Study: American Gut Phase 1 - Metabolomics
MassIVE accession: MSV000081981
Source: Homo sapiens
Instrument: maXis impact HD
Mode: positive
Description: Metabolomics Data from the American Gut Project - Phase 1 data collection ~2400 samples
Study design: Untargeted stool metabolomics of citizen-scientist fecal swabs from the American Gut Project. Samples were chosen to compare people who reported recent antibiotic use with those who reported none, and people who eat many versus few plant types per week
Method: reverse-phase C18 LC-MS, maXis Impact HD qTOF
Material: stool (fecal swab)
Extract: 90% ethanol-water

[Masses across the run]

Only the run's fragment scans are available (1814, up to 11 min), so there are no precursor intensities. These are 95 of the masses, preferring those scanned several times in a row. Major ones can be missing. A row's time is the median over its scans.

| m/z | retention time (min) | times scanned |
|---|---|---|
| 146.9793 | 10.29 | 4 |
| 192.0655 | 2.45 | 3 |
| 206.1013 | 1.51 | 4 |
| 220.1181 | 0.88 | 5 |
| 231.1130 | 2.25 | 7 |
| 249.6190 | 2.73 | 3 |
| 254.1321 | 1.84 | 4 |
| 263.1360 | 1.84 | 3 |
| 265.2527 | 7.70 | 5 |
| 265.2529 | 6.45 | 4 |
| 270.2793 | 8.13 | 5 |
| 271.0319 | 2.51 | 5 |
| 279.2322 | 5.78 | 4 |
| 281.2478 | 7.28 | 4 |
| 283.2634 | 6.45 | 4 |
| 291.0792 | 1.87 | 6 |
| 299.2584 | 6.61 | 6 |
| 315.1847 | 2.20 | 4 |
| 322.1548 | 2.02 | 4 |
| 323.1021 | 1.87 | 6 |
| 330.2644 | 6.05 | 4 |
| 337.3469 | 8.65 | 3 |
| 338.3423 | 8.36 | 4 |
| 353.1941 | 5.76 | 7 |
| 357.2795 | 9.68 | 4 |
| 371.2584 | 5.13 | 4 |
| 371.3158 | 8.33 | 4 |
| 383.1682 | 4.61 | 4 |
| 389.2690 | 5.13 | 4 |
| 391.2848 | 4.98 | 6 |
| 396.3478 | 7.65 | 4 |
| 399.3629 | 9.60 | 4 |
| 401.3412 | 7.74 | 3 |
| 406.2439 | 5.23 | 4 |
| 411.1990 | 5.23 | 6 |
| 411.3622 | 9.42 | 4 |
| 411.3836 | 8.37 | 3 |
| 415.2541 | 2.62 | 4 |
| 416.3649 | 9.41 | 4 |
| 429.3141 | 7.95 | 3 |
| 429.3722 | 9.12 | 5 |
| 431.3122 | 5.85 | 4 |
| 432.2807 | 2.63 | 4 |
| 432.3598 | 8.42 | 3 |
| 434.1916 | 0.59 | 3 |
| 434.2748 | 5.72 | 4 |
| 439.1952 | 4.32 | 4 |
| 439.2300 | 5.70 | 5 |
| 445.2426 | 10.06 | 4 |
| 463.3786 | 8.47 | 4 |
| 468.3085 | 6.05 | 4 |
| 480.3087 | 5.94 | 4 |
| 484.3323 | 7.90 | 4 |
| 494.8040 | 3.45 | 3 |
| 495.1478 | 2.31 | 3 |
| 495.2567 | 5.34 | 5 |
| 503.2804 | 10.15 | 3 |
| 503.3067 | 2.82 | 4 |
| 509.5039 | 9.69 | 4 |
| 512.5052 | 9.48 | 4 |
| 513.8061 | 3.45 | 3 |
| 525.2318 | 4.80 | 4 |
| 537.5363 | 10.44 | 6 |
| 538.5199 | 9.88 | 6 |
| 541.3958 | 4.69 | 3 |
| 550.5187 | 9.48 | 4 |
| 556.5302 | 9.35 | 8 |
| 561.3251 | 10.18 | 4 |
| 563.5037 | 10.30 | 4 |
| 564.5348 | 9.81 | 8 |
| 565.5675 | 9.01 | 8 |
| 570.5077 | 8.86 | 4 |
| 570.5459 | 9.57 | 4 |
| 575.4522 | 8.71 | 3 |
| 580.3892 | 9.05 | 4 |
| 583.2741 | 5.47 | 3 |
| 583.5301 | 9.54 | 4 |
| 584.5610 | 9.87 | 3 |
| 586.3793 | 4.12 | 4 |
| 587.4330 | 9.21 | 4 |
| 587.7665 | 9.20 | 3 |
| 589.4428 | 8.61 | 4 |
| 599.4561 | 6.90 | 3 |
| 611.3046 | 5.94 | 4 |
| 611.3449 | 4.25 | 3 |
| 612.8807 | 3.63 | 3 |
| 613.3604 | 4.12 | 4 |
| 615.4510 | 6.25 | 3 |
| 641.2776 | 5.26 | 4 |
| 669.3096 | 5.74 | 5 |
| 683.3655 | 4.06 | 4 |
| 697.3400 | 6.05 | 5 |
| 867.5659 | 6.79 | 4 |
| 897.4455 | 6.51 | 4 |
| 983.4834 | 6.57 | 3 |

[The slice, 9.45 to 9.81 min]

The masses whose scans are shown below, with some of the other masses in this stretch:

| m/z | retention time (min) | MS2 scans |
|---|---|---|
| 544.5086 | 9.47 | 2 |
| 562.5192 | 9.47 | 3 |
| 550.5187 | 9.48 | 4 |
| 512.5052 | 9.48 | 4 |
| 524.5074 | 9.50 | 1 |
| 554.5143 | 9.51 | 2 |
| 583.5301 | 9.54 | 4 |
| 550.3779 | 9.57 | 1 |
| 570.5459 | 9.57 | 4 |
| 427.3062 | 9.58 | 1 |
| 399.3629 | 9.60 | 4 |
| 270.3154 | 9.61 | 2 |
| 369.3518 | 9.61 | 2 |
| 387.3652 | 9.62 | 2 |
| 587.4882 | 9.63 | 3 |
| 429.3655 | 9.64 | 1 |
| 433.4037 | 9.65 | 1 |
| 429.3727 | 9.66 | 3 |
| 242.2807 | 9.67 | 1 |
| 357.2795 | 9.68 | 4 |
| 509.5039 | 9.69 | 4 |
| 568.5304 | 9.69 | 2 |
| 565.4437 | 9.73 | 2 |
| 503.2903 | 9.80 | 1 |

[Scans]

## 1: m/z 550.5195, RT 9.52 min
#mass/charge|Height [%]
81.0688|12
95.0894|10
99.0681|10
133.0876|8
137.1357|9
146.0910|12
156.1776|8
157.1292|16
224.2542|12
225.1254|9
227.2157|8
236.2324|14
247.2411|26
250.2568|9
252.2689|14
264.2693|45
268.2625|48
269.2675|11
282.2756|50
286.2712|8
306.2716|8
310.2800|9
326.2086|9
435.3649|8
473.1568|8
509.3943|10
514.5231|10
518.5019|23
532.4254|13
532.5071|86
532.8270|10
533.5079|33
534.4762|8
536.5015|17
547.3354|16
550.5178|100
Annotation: Likely the lipid Cer 35:2;O2 (C35H67NO3, [M+H]+).

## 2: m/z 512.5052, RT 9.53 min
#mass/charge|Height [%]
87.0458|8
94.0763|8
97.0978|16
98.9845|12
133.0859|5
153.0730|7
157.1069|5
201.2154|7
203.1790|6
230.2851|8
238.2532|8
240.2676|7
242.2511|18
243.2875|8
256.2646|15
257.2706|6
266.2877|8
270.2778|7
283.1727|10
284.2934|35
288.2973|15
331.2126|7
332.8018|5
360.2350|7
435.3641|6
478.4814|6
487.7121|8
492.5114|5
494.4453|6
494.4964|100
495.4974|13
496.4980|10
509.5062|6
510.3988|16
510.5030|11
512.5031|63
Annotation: Best ion formula, uncertain: C32H66NO3+.

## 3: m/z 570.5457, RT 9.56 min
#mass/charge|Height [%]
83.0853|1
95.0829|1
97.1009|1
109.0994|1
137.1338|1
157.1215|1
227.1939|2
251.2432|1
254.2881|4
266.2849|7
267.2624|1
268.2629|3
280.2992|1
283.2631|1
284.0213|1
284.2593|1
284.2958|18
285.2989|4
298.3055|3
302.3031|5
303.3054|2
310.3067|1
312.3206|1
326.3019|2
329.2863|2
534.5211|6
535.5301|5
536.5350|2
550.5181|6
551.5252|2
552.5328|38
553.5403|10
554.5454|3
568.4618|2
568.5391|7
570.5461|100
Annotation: Likely formula C35H71NO4 ([M+H]+, ion C35H72NO4+).

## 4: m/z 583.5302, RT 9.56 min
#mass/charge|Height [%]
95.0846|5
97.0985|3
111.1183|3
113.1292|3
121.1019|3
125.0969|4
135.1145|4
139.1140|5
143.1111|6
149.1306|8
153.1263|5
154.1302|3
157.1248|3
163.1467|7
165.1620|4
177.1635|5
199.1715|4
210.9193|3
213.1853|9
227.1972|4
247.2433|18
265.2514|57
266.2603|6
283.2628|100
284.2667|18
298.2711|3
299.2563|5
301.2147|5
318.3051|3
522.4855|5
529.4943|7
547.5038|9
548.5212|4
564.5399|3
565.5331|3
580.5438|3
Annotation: The ion is C36H71O5+. This scan alone may not settle the call.
Structure candidates for C36H70O5 [M+H]+, most likely first:
- 12-(12-hydroxyoctadecanoyloxy)octadecanoic acid, CCCCCCC(O)CCCCCCCCCCC(=O)OC(CCCCCC)CCCCCCCCCCC(=O)O (8%)
- 2-(2-hexadecanoyloxyethoxy)ethyl hexadecanoate, CCCCCCCCCCCCCCCC(=O)OCCOCCOC(=O)CCCCCCCCCCCCCCC (3%)
- something else (89%)
Fragment ions:
- 283.2628 C18H35O2+
- 265.2514 C18H33O+
- 213.1853 C13H25O2+
- 177.1635 C13H21+
- 153.1263 C10H17O+
- 125.0969 C8H13O+
- 95.0846 C7H11+

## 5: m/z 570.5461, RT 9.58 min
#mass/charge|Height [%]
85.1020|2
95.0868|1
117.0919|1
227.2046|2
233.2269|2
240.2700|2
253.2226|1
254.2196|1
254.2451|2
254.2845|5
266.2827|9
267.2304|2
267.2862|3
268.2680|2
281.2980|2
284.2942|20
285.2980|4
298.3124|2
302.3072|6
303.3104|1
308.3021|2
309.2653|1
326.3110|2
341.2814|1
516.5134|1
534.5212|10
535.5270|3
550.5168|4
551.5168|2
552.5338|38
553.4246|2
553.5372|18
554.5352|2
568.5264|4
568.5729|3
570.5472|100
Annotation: A weak lead: Cer 35:0;O3, C35H71NO4, [M+H]+.
Fragment ions:
- 570.5472 precursor
- 552.5338 C35H70NO3+
- 284.2942 C18H38NO+
- 254.2845 C17H36N+
- 233.2269 C17H29+
- 85.1020 C6H13+

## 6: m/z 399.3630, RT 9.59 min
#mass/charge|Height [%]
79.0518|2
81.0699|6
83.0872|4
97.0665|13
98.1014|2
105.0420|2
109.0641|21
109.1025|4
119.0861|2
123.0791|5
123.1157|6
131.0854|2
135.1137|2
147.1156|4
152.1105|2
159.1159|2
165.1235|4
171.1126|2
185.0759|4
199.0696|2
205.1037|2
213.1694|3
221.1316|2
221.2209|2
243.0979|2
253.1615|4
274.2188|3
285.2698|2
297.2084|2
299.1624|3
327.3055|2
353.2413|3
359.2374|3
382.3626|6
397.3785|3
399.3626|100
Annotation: Best ion formula, uncertain: C28H47O+.

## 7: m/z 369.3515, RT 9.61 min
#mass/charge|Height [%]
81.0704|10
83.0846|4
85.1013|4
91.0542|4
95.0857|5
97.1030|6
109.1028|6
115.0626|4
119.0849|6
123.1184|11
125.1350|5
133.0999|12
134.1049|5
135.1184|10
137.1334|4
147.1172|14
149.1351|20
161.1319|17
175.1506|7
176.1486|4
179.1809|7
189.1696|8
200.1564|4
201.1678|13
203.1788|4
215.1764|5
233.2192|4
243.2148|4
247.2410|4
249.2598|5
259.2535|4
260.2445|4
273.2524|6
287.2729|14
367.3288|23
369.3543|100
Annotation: Small ions: 161.1319 C12H17+, 119.0849 C9H11+, 95.0857 C7H11+, 91.0542 C7H7+, 85.1013 C6H13+. Commonly read as 91.0542 (benzyl or tropylium), though other structures fit.

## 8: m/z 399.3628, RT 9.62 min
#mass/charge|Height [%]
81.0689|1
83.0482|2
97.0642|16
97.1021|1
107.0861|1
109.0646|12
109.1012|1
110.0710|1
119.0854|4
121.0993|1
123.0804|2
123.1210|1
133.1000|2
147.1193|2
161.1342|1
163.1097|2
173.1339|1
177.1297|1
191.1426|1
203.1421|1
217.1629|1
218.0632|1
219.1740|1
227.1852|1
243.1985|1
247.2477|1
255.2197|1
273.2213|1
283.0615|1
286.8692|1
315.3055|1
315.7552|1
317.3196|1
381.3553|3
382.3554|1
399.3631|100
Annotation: Likely formula C28H46O ([M+H]+, ion C28H47O+). Likely class: Steroids and steroid derivatives. This scan alone may not settle the call.
Structure candidates for C28H46O [M+H]+, most likely first:
- CCC(C)CCCC(C)C1CCC2C3CCC4=CC(=O)CCC4(C)C3CCC12C (19%)
- campest-4-en-3-one, CC(C)C(C)CCC(C)C1CCC2C3CCC4=CC(=O)CCC4(C)C3CCC12C (10%)
- CCC(CCCC(C)C)C1CCC2C3CCC4=CC(=O)CCC4(C)C3CCC12C (4%)
- CC(C)CCCC(C)C1CCC2C3C(C)CC4=CC(=O)CCC4(C)C3CCC12C (3%)
- something else (64%)
Fragment ions:
- 399.3631 precursor
- 317.3196 C23H41+
- 273.2213 C19H29O+
- 219.1740 C15H23O+
- 203.1421 C14H19O+
- 191.1426 C13H19O+
- 133.1000 C10H13+
- 123.0804 C8H11O+
- 119.0854 C9H11+
- 109.1012 C8H13+
- 109.0646 C7H9O+
- 107.0861 C8H11+
- 97.0642 C6H9O+
- 83.0482 C5H7O+
- 81.0689 C6H9+

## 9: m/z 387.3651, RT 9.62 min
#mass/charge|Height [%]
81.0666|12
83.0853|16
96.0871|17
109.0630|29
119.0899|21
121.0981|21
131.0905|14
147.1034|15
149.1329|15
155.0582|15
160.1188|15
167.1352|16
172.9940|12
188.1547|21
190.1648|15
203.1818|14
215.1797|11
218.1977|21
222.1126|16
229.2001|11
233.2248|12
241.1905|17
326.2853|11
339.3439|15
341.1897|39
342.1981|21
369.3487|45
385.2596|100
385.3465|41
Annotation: Best ion formula, uncertain: C24H51OS+. This scan alone may not settle the call.

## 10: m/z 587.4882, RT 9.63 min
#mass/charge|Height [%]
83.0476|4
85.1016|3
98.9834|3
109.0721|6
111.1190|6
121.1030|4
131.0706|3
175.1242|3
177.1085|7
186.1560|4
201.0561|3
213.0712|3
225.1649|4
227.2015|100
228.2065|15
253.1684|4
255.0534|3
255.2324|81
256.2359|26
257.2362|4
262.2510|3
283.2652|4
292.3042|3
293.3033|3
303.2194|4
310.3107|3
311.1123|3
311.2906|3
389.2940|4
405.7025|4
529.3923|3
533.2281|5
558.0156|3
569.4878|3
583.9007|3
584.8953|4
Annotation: Best ion formula, uncertain: C34H67O7+. This scan alone may not settle the call.

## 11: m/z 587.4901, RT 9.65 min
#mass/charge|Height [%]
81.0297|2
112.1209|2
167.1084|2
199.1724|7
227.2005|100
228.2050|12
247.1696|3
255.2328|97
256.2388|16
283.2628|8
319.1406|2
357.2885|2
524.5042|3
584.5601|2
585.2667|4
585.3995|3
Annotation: Best ion formula, uncertain: C34H67O7+. This scan alone may not settle the call.

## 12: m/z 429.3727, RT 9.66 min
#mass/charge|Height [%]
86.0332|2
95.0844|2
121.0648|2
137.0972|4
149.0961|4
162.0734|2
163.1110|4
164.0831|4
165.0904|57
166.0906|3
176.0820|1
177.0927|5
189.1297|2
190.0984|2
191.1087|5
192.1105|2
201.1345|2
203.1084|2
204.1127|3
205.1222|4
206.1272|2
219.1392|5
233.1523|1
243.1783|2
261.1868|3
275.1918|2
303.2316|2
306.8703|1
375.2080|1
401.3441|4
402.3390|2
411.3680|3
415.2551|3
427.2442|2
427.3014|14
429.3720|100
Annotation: The ion is C29H49O2+. This scan alone may not settle the call.
Fragment ions:
- 429.3720 precursor
- 205.1222 C13H17O2+
- 165.0904 C10H13O2+
- 163.1110 C11H15O+
- 149.0961 C10H13O+

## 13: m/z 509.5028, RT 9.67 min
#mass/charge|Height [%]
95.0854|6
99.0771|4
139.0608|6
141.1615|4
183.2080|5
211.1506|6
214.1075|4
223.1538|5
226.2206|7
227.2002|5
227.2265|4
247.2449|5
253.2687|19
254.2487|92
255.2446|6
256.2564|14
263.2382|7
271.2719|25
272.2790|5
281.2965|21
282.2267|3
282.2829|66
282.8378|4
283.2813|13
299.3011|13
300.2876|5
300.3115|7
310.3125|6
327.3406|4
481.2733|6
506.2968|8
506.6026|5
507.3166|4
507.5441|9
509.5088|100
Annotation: Small ions: 139.0608 C5H7N4O+, 95.0854 C7H11+.

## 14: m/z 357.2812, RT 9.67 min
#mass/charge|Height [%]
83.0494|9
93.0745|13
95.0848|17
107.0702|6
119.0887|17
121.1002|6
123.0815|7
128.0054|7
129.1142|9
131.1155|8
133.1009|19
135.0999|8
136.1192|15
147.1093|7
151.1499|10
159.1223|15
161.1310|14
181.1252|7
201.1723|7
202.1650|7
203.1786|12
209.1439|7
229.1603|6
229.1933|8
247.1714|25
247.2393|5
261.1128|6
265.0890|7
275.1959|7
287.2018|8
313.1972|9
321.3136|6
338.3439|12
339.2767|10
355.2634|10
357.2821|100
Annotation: Small ions: 133.1009 C10H13+, 107.0702 C4H11O3+, 83.0494 C5H7O+.

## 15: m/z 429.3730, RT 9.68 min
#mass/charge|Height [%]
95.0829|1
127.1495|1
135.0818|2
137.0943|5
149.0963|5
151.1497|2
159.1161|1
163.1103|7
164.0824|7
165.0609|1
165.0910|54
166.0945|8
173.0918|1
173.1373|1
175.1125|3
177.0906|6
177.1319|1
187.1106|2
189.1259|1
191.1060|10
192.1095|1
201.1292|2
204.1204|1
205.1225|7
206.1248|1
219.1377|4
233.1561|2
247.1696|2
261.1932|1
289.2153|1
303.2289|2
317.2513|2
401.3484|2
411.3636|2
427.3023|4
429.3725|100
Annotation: Likely formula C29H48O2 ([M+H]+, ion C29H49O2+). Likely class: Prenol lipids.
Fragment ions:
- 429.3725 precursor
- 219.1377 C14H19O2+
- 205.1225 C13H17O2+
- 191.1060 C12H15O2+
- 177.0906 C11H13O2+
- 165.0910 C10H13O2+
- 164.0824 C10H12O2+•
- 149.0963 C10H13O+

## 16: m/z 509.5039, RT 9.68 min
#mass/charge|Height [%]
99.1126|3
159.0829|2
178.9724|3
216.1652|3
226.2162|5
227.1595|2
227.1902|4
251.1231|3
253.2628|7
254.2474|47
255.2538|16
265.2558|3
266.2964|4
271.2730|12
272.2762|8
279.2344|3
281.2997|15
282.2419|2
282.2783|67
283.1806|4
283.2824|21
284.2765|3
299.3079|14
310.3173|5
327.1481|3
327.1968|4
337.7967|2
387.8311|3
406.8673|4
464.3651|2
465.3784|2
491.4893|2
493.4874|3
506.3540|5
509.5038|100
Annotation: Best ion formula, uncertain: C32H65N2O2+. This scan alone may not settle the call.
Structure candidates for C32H64N2O2 [M+H]+, most likely first:
- N-[2-(tetradecanoylamino)ethyl]hexadecanamide, CCCCCCCCCCCCCCCC(=O)NCCNC(=O)CCCCCCCCCCCCC (11%)
- N-[4-(tetradecanoylamino)butyl]tetradecanamide, CCCCCCCCCCCCCC(=O)NCCCCNC(=O)CCCCCCCCCCCCC (3%)
- something else (86%)
Fragment ions:
- 509.5038 precursor
- 282.2783 C18H36NO+
- 271.2730 C16H35N2O+
- 254.2474 C16H32NO+
- 253.2628 C16H33N2+
- 226.2162 C14H28NO+

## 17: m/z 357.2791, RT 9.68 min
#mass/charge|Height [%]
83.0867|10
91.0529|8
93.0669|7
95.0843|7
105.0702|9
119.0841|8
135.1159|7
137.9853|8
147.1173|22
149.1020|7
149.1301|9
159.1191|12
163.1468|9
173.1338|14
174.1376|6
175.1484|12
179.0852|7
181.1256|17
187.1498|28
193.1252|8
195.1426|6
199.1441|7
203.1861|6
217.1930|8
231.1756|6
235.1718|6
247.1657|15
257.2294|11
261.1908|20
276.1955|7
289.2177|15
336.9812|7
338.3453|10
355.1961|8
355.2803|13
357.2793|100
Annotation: Best ion formula, uncertain: C24H37O2+.

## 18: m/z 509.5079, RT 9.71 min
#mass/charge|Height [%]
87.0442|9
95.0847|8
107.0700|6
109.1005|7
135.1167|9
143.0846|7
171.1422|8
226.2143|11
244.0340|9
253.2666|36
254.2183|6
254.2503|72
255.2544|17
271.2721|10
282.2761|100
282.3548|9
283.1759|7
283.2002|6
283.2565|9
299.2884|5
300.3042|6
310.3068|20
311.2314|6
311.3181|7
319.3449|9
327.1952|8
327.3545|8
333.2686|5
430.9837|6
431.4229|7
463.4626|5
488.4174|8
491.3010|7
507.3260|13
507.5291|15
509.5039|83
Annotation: Small ions: 135.1167 C10H15+, 109.1005 C8H13+, 107.0700 C4H11O3+, 87.0442 C4H7O2+.

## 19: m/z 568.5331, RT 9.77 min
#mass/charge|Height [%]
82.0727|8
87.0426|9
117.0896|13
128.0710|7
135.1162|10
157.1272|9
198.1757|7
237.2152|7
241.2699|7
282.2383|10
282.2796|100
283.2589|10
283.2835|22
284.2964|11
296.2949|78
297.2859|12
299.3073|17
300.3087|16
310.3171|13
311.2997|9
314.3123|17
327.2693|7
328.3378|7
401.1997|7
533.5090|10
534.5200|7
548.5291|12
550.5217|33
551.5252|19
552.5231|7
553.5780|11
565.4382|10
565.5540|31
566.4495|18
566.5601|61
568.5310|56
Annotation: Mass differences fit H2O to 550.5217. Small ions: 135.1162 C10H15+.

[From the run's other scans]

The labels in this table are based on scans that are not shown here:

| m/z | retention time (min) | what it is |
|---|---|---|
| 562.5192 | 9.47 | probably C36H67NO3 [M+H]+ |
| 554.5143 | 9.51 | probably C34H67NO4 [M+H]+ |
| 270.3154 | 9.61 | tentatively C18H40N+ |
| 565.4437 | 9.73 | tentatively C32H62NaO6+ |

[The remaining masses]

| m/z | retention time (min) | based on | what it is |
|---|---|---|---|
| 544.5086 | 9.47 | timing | probably [M+H-H2O]+ of the molecule that gives 562.5192 (C36H67NO3) |
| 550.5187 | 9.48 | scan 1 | likely Cer 35:2;O2, C35H67NO3 [M+H]+ |
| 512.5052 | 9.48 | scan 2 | tentatively C32H66NO3+ |
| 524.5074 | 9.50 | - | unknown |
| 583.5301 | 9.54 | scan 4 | probably C36H71O5+ |
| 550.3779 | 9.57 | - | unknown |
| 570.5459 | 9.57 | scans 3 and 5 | tentatively Cer 35:0;O3, C35H71NO4 [M+H]+ |
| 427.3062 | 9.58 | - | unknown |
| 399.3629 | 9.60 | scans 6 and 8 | probably C28H46O [M+H]+ |
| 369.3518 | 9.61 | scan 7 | unknown |
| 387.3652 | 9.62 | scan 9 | tentatively C24H51OS+ |
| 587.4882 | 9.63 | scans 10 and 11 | tentatively C34H67O7+ |
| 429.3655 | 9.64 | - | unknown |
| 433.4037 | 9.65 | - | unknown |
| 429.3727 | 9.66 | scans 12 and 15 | probably C29H48O2 [M+H]+ |
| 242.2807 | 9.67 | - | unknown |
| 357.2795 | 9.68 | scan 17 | tentatively C24H37O2+ |
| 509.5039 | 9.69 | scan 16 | tentatively C32H65N2O2+ |
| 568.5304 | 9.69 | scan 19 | unknown |
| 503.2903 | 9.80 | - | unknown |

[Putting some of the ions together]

- At 9.47 min, 2 masses probably come from one molecule, C36H67NO3: 562.5192 [M+H]+ and 544.5086 [M+H-H2O]+.